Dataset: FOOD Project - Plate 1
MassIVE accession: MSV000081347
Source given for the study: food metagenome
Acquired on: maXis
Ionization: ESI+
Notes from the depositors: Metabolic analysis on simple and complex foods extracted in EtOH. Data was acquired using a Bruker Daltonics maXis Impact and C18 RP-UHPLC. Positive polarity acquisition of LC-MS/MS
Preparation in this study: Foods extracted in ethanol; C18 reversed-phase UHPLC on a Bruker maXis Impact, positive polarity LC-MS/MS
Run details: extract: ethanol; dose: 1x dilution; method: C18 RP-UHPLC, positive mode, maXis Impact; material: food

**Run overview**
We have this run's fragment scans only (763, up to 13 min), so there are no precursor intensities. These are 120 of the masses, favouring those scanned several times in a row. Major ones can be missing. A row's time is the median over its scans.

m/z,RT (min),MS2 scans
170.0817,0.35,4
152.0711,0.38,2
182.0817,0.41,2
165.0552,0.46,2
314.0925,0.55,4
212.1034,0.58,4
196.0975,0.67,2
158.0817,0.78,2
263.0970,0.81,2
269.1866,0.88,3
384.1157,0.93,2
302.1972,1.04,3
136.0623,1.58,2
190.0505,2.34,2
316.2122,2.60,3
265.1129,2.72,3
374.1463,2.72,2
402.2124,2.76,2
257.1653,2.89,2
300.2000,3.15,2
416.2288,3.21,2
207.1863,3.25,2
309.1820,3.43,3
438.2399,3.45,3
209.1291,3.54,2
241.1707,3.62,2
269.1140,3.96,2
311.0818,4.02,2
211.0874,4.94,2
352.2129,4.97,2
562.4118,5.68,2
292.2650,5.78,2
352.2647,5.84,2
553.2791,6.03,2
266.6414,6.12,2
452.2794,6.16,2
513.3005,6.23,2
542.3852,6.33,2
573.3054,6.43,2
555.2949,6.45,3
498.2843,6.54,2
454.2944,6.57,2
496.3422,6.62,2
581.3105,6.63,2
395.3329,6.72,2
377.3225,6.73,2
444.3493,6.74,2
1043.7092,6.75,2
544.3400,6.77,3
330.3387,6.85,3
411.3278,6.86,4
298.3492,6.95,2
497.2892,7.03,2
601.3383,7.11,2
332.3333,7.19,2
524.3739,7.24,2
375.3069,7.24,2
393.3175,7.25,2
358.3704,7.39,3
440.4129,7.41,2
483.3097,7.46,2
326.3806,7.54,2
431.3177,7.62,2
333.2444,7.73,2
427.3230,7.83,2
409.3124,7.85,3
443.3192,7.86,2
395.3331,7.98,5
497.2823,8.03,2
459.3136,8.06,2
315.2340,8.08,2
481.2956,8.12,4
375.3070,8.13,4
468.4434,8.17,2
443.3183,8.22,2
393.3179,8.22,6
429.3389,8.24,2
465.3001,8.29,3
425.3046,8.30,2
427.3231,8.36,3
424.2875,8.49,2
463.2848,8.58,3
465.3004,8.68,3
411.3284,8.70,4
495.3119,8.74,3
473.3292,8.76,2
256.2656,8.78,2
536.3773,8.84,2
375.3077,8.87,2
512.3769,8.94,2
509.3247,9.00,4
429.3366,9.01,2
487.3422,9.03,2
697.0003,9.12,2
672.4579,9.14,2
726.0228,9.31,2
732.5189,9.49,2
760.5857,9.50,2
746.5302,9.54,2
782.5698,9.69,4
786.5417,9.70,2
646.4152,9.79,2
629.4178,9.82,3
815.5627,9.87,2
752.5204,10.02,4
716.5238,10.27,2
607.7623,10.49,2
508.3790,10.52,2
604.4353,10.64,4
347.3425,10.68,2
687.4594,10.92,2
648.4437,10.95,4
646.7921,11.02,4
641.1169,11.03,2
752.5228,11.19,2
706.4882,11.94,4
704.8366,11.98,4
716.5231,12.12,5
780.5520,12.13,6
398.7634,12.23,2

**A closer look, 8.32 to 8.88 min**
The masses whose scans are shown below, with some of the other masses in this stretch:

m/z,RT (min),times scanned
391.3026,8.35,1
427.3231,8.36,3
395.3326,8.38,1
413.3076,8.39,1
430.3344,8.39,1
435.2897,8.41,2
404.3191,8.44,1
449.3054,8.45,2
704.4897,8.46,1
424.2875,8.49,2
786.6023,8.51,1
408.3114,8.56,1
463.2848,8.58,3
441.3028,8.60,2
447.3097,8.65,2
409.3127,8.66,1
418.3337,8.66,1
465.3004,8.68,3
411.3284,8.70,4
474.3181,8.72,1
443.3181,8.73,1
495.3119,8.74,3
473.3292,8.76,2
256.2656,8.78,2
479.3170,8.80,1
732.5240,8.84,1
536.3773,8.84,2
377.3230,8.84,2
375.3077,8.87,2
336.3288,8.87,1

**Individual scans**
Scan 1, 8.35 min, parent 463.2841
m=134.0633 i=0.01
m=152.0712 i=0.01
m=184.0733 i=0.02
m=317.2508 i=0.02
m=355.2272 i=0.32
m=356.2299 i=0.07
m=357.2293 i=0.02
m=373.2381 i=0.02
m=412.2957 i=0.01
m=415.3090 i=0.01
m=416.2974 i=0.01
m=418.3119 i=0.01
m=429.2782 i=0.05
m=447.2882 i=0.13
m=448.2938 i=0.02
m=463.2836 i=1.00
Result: Ion C28H40NaO4+, likely [M+Na]+ of C28H40O4; structure open. (p = 0.71).
Candidates for C28H40O4 [M+Na]+, with the chance of each: Jiangxienone, CC(C)C(C)C=CC(C)C1CCC2C(=CC(=O)OC3(C)CCC=CC3=O)C(=O)CCC21C: 0.48; something else: 0.52
Peaks: 463.2836 C28H40NaO4+ (precursor); 373.2381 C23H33O4+ loss of C5H7Na

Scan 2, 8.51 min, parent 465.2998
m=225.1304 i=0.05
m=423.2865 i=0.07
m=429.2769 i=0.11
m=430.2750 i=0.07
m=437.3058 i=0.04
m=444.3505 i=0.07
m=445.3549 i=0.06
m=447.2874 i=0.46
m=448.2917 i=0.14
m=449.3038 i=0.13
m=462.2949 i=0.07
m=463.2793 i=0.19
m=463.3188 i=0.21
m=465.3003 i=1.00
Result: Precursor loses H2O to 447.2874, 2 H2O to 429.2769.

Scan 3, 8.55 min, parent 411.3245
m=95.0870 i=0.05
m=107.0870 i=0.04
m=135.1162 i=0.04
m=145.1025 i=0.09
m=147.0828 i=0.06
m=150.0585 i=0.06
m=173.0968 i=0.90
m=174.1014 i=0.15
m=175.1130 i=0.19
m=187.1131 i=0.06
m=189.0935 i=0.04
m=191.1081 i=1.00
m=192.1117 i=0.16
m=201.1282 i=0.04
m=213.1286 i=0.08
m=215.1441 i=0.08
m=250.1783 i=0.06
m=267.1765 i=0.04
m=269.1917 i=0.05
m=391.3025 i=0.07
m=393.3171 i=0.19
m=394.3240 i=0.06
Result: Ion formula C28H43O2+; adduct and structure open. (p = 1.00). Class: Steroids and steroid derivatives.
Peaks: 393.3171 C28H41O+ loss of H2O; 269.1917 C19H25O+; 267.1765 C19H23O+; 215.1441 C15H19O+; 213.1286 C15H17O+; 201.1282 C14H17O+; 191.1081 C12H15O2+; 187.1131 C13H15O+; 175.1130 C12H15O+; 173.0968 C12H13O+; 145.1025 C11H13+; 135.1162 C10H15+

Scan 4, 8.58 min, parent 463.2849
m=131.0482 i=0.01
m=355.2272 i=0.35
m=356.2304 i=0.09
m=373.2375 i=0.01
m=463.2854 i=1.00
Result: Ion C28H40NaO4+, likely [M+Na]+ of C28H40O4; structure open. This scan alone may not settle the call. (p = 0.70).
Candidates for C28H40O4 [M+Na]+, with the chance of each: Jiangxienone, CC(C)C(C)C=CC(C)C1CCC2C(=CC(=O)OC3(C)CCC=CC3=O)C(=O)CCC21C: 0.30; something else: 0.70

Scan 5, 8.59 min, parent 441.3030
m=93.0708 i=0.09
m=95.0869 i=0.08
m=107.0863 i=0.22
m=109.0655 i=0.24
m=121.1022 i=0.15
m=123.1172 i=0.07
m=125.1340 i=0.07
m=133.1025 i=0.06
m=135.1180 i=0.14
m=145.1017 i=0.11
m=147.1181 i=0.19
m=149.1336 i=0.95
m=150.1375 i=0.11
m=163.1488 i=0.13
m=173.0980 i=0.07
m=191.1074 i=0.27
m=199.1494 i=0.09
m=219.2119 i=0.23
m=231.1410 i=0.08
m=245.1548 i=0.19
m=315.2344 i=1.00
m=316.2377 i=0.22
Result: This mass peaks at the same time as that of scan 1, and together they fit one molecule, C28H40O4, as [M+Na]+ there and [M+H]+ here. [M+H]+ of C28H40O4; a weak lead is Jiangxienone, CC(C)C(C)C=CC(C)C1CCC2C(=CC(=O)OC3(C)CCC=CC3=O)C(=O)CCC21C or something close to it. (p = 0.51). Class: Prenol lipids.
Candidates for C28H40O4 [M+H]+, with the chance of each: Jiangxienone, CC(C)C(C)C=CC(C)C1CCC2C(=CC(=O)OC3(C)CCC=CC3=O)C(=O)CCC21C: 0.33; something else: 0.67
Peaks: 315.2344 C21H31O2+; 245.1548 C16H21O2+; 219.2119 C16H27+; 199.1494 C15H19+; 191.1074 C12H15O2+; 163.1488 C12H19+; 149.1336 C11H17+; 147.1181 C11H15+; 145.1017 C11H13+; 135.1180 C10H15+; 133.1025 C10H13+; 123.1172 C9H15+; 121.1022 C9H13+; 109.0655 C7H9O+; 107.0863 C8H11+; 93.0708 C7H9+

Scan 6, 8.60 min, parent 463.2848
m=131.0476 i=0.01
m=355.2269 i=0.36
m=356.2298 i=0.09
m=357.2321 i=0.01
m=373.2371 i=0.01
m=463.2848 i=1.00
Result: Elutes with scan 5, and together they fit one molecule, C28H40O4, as [M+H]+ there and [M+Na]+ here. That would make the ion C28H40NaO4+.
Candidates for C28H40O4 [M+Na]+, with the chance of each: Jiangxienone, CC(C)C(C)C=CC(C)C1CCC2C(=CC(=O)OC3(C)CCC=CC3=O)C(=O)CCC21C: 0.48; something else: 0.52

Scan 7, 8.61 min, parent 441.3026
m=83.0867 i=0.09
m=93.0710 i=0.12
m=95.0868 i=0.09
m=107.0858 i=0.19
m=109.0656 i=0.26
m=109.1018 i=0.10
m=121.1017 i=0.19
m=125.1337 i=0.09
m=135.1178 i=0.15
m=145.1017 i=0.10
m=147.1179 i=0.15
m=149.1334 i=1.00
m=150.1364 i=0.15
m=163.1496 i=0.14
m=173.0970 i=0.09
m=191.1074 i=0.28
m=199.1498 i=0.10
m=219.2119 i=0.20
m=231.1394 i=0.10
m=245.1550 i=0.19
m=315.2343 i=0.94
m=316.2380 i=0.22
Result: This mass peaks at the same time as that of scan 1, and the two masses fit one molecule, C28H40O4, as [M+Na]+ there and [M+H]+ here. [M+H]+ of C28H40O4; a weak lead is Jiangxienone, CC(C)C(C)C=CC(C)C1CCC2C(=CC(=O)OC3(C)CCC=CC3=O)C(=O)CCC21C or something close to it. (p = 0.51). Class: Prenol lipids.
Candidates for C28H40O4 [M+H]+, with the chance of each: Jiangxienone, CC(C)C(C)C=CC(C)C1CCC2C(=CC(=O)OC3(C)CCC=CC3=O)C(=O)CCC21C: 0.33; something else: 0.67
Peaks: 315.2343 C21H31O2+; 245.1550 C16H21O2+; 231.1394 C15H19O2+; 219.2119 C16H27+; 191.1074 C12H15O2+; 173.0970 C12H13O+; 149.1334 C11H17+; 147.1179 C11H15+; 145.1017 C11H13+; 135.1178 C10H15+; 125.1337 C9H17+; 121.1017 C9H13+; 109.1018 C8H13+; 109.0656 C7H9O+; 107.0858 C8H11+; 95.0868 C7H11+; 93.0710 C7H9+; 83.0867 C6H11+

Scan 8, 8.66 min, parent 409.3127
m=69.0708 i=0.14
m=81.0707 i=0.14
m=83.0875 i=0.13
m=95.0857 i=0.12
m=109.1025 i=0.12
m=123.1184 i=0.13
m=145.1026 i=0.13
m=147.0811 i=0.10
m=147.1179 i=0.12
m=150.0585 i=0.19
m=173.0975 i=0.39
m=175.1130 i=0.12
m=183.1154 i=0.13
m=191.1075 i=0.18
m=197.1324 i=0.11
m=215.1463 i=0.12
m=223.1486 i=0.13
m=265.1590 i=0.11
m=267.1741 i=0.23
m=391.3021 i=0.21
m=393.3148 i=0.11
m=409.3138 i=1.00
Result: Ion formula probably C28H41O2+. (p = 0.55).
Peaks: 409.3138 C28H41O2+ (precursor); 391.3021 C28H39O+ loss of H2O; 267.1741 C19H23O+; 265.1590 C19H21O+; 223.1486 C17H19+; 197.1324 C15H17+; 191.1075 C12H15O2+; 175.1130 C12H15O+; 173.0975 C12H13O+; 147.1179 C11H15+; 147.0811 C10H11O+; 145.1026 C11H13+; 95.0857 C7H11+; 81.0707 C6H9+; 69.0708 C5H9+

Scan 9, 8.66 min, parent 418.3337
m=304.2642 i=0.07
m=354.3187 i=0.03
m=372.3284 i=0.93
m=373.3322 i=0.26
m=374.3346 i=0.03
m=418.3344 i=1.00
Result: Ion formula probably C26H44NO3+. (p = 0.83).
Peaks: 418.3344 C26H44NO3+ (precursor); 372.3284 C25H42NO+ loss of CH2O2; 304.2642 C20H34NO+

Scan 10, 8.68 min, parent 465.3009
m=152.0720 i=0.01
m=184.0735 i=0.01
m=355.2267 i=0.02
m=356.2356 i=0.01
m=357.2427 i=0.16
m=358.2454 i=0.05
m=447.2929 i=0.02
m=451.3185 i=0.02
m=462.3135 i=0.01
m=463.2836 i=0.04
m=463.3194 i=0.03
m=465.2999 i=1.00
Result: Ion formula probably C28H42NaO4+. (p = 0.68)

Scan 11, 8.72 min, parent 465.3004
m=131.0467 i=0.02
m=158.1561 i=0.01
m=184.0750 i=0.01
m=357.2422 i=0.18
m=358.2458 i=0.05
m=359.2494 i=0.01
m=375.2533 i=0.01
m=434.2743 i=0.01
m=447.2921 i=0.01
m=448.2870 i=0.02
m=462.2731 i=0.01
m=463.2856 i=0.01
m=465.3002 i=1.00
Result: Ion formula probably C28H42NaO4+. (p = 0.68).
Peaks: 465.3002 C28H42NaO4+ (precursor); 131.0467 C7H8NaO+

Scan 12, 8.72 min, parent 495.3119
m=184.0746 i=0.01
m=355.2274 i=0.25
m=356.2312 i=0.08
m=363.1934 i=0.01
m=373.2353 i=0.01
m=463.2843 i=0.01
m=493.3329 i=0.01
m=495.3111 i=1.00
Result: Ion C29H44NaO5+, likely [M+Na]+ of C29H44O5; structure open. (p = 0.80). Class: Steroids and steroid derivatives.
Peaks: 495.3111 C29H44NaO5+ (precursor); 355.2274 C23H31O3+

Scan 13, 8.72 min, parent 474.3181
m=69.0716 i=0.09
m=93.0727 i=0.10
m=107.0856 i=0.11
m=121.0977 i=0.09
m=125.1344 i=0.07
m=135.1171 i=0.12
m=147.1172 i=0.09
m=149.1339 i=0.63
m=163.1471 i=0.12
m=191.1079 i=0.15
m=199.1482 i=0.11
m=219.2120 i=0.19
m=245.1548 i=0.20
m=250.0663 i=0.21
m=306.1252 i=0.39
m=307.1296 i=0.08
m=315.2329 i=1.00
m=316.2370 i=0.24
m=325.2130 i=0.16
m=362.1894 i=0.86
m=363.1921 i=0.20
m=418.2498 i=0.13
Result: By mass alone: 147.1172 C11H15+, 135.1171 C10H15+, 121.0977 C4H13N2O2+, 107.0856 C8H11+.

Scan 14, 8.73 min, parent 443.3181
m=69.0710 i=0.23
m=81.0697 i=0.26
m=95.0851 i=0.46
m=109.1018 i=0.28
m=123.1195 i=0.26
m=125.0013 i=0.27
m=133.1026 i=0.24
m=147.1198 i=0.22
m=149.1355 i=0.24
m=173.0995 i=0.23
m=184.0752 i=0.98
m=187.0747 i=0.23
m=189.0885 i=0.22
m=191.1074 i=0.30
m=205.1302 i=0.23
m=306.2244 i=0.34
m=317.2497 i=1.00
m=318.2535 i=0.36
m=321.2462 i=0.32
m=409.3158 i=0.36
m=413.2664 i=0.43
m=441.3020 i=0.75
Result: By mass alone: 109.1018 C8H13+, 95.0851 C7H11+, 81.0697 C6H9+.

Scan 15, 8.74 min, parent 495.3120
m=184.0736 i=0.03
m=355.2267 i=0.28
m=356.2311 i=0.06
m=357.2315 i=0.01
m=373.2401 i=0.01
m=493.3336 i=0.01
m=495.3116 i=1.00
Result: Ion C29H44NaO5+, likely [M+Na]+ of C29H44O5; structure open. (p = 0.79). Class: Steroids and steroid derivatives.
Peaks: 495.3116 C29H44NaO5+ (precursor); 373.2401 C23H33O4+

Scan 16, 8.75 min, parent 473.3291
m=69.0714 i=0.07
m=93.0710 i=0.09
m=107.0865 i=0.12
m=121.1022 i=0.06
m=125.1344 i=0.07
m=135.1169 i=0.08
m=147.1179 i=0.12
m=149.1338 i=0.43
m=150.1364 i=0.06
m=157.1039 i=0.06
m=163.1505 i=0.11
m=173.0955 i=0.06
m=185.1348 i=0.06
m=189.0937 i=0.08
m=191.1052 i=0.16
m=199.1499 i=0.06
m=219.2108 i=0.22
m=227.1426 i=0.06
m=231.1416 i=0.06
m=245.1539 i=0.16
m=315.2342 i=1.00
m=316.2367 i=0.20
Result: Appears at about the same time as scan 12, and together they fit one molecule, C29H44O5, as [M+Na]+ there and [M+H]+ here. The ion is then C29H45O5+.
Peaks: 315.2342 C21H31O2+; 245.1539 C16H21O2+; 227.1426 C16H19O+; 219.2108 C16H27+; 149.1338 C11H17+; 147.1179 C11H15+; 135.1169 C10H15+; 121.1022 C9H13+; 107.0865 C8H11+; 93.0710 C7H9+

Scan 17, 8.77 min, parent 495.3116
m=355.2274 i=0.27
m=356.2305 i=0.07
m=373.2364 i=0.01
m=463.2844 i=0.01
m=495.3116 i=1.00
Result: Ion C29H44NaO5+, likely [M+Na]+ of C29H44O5; structure open. (p = 0.80). Class: Steroids and steroid derivatives.
Peaks: 495.3116 C29H44NaO5+ (precursor); 373.2364 C21H34NaO4+; 355.2274 C23H31O3+

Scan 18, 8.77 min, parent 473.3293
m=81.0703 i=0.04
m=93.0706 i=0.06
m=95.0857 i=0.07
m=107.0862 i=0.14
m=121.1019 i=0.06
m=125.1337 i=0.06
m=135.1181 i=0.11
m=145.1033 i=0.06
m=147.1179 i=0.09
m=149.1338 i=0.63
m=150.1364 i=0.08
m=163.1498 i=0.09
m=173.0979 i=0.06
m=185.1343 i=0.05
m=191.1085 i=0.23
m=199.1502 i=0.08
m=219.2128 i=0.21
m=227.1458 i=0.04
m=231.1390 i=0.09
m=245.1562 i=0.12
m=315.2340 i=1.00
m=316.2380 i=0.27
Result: Comes out with scan 12, and the two masses fit one molecule, C29H44O5, as [M+Na]+ there and [M+H]+ here. [M+H]+ of C29H44O5; a weak lead is CC(C)C(C)C=CC(C)C1CCC2C(=CC(=O)OC3(C)CCC(C)(O)CC3=O)C(=O)CCC21C or something close to it. (p = 0.50).
Peaks: 315.2340 C21H31O2+; 231.1390 C15H19O2+; 149.1338 C11H17+; 147.1179 C11H15+; 135.1181 C10H15+; 125.1337 C9H17+; 121.1019 C9H13+; 107.0862 C8H11+; 95.0857 C7H11+; 93.0706 C7H9+; 81.0703 C6H9+

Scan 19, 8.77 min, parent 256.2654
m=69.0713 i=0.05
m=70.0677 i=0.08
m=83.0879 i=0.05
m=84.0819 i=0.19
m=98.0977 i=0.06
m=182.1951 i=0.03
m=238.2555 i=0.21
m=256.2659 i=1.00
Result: Precursor loses H2O to 238.2555. By mass alone: 84.0819 C5H10N+. Often a marker: 84.0819 (lysine or pipecolate immonium); isomers are possible.

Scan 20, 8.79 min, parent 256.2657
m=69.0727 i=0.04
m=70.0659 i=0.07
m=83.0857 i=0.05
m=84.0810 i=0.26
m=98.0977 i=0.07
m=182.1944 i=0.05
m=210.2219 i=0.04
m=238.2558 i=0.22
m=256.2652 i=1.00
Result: Ion C16H34NO+, likely [M+H]+ of C16H33NO; structure open. (p = 0.97).
Peaks: 256.2652 C16H34NO+ (precursor); 210.2219 C14H28N+ loss of C2H6O; 98.0977 C6H12N+; 84.0810 C5H10N+; 83.0857 C6H11+; 70.0659 C4H8N+

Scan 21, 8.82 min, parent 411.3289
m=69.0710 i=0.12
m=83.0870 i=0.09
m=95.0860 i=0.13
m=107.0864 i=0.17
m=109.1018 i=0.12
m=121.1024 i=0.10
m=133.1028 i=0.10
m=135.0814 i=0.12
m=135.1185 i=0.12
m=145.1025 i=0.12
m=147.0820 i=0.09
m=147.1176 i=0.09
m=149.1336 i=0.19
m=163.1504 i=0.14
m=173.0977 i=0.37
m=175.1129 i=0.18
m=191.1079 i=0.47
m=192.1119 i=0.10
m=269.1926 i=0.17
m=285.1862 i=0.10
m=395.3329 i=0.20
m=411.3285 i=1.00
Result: Ion C28H43O2+, likely [M+H]+ of C28H42O2; structure open. (p = 0.77). Class: Steroids and steroid derivatives.
Candidates, with the chance of each: CC(C)C(C)C=CC(C)C1CCC2C3=C(CCC21C)C1(C)CCC(O)CC1=CC3=O as [M+H]+: 0.08; Ergosterol peroxide, CC(C)C(C)C=CC(C)C1CCC2C1(C)CCC1C23C=CC2(CC(O)CCC12C)OO3 as [M+H-H2O]+: 0.05; something else: 0.87
Peaks: 411.3285 C28H43O2+ (precursor); 285.1862 C19H25O2+; 191.1079 C12H15O2+; 175.1129 C12H15O+; 149.1336 C11H17+; 147.1176 C11H15+; 145.1025 C11H13+; 135.0814 C9H11O+; 121.1024 C9H13+; 109.1018 C8H13+; 107.0864 C8H11+; 95.0860 C7H11+; 69.0710 C5H9+

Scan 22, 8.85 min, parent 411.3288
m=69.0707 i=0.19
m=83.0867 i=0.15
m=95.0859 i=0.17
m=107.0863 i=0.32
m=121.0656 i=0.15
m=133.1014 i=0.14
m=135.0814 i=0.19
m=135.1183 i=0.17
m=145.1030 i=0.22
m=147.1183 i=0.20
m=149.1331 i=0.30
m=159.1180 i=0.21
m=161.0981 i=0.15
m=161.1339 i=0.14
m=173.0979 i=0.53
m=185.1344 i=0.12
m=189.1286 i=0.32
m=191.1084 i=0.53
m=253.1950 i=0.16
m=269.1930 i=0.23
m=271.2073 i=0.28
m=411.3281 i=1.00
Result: Ion C28H43O2+, likely [M+H]+ of C28H42O2; structure open. (p = 0.72). Class: Steroids and steroid derivatives. This scan alone may not settle the call.
Candidates, with the chance of each: CC(C)C(C)C=CC(C)C1CCC2C3=C(CCC21C)C1(C)CCC(O)CC1=CC3=O as [M+H]+: 0.07; Ergosterol peroxide, CC(C)C(C)C=CC(C)C1CCC2C1(C)CCC1C23C=CC2(CC(O)CCC12C)OO3 as [M+H-H2O]+: 0.04; something else: 0.89
Peaks: 411.3281 C28H43O2+ (precursor); 271.2073 C19H27O+; 253.1950 C19H25+; 189.1286 C13H17O+; 161.1339 C12H17+; 159.1180 C12H15+; 149.1331 C11H17+; 147.1183 C11H15+; 135.0814 C9H11O+; 133.1014 C10H13+; 121.0656 C8H9O+; 107.0863 C8H11+; 95.0859 C7H11+; 83.0867 C6H11+; 69.0707 C5H9+

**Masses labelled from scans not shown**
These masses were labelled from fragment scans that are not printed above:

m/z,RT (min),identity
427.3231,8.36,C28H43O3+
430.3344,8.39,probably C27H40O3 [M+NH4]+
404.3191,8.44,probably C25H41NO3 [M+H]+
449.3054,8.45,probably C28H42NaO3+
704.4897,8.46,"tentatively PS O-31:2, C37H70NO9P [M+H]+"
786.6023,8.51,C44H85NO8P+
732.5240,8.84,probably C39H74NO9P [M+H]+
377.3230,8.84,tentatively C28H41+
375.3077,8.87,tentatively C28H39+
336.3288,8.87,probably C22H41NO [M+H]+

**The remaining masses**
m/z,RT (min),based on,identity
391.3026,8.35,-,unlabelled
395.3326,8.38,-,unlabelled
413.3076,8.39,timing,probably [M+H]+ of the molecule that gives 430.3344 (C27H40O3)
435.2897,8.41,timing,probably [M+Na]+ of the molecule that gives 430.3344 (C27H40O3)
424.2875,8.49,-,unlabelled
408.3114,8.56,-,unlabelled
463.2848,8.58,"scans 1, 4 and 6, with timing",probably [M+Na]+ of the molecule that gives 441.3028 (tentatively Jiangxienone or an isomer)
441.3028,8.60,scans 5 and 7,"tentatively Jiangxienone or an isomer, C28H40O4 [M+H]+"
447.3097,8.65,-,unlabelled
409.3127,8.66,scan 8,tentatively C28H41O2+
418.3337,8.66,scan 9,tentatively C26H44NO3+
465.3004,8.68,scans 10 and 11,tentatively C28H42NaO4+
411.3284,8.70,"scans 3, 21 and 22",probably C28H42O2 [M+H]+
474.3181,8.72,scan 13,unlabelled
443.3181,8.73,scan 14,unlabelled
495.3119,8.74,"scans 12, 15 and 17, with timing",probably [M+Na]+ of the molecule that gives 473.3292 (C29H44O5)
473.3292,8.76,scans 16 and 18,"tentatively CC(C)C(C)C=CC(C)C1CCC2C(=CC(=O)OC3(C)CCC(C)(O)CC3=O)C(=O)CCC21C or an isomer, C29H44O5 [M+H]+"
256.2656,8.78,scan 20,probably C16H33NO [M+H]+
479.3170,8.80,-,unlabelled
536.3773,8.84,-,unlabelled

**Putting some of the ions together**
- At 8.39 min, 3 masses probably come from one molecule, C27H40O3: 430.3344 [M+NH4]+, 413.3076 [M+H]+ and 435.2897 [M+Na]+.
- At 8.60 min, 2 masses probably come from one molecule, tentatively Jiangxienone or an isomer (C28H40O4): 441.3028 [M+H]+ and 463.2848 [M+Na]+.
- At 8.76 min, 2 masses probably come from one molecule, tentatively CC(C)C(C)C=CC(C)C1CCC2C(=CC(=O)OC3(C)CCC(C)(O)CC3=O)C(=O)CCC21C or an isomer (C29H44O5): 473.3292 [M+H]+ and 495.3119 [M+Na]+.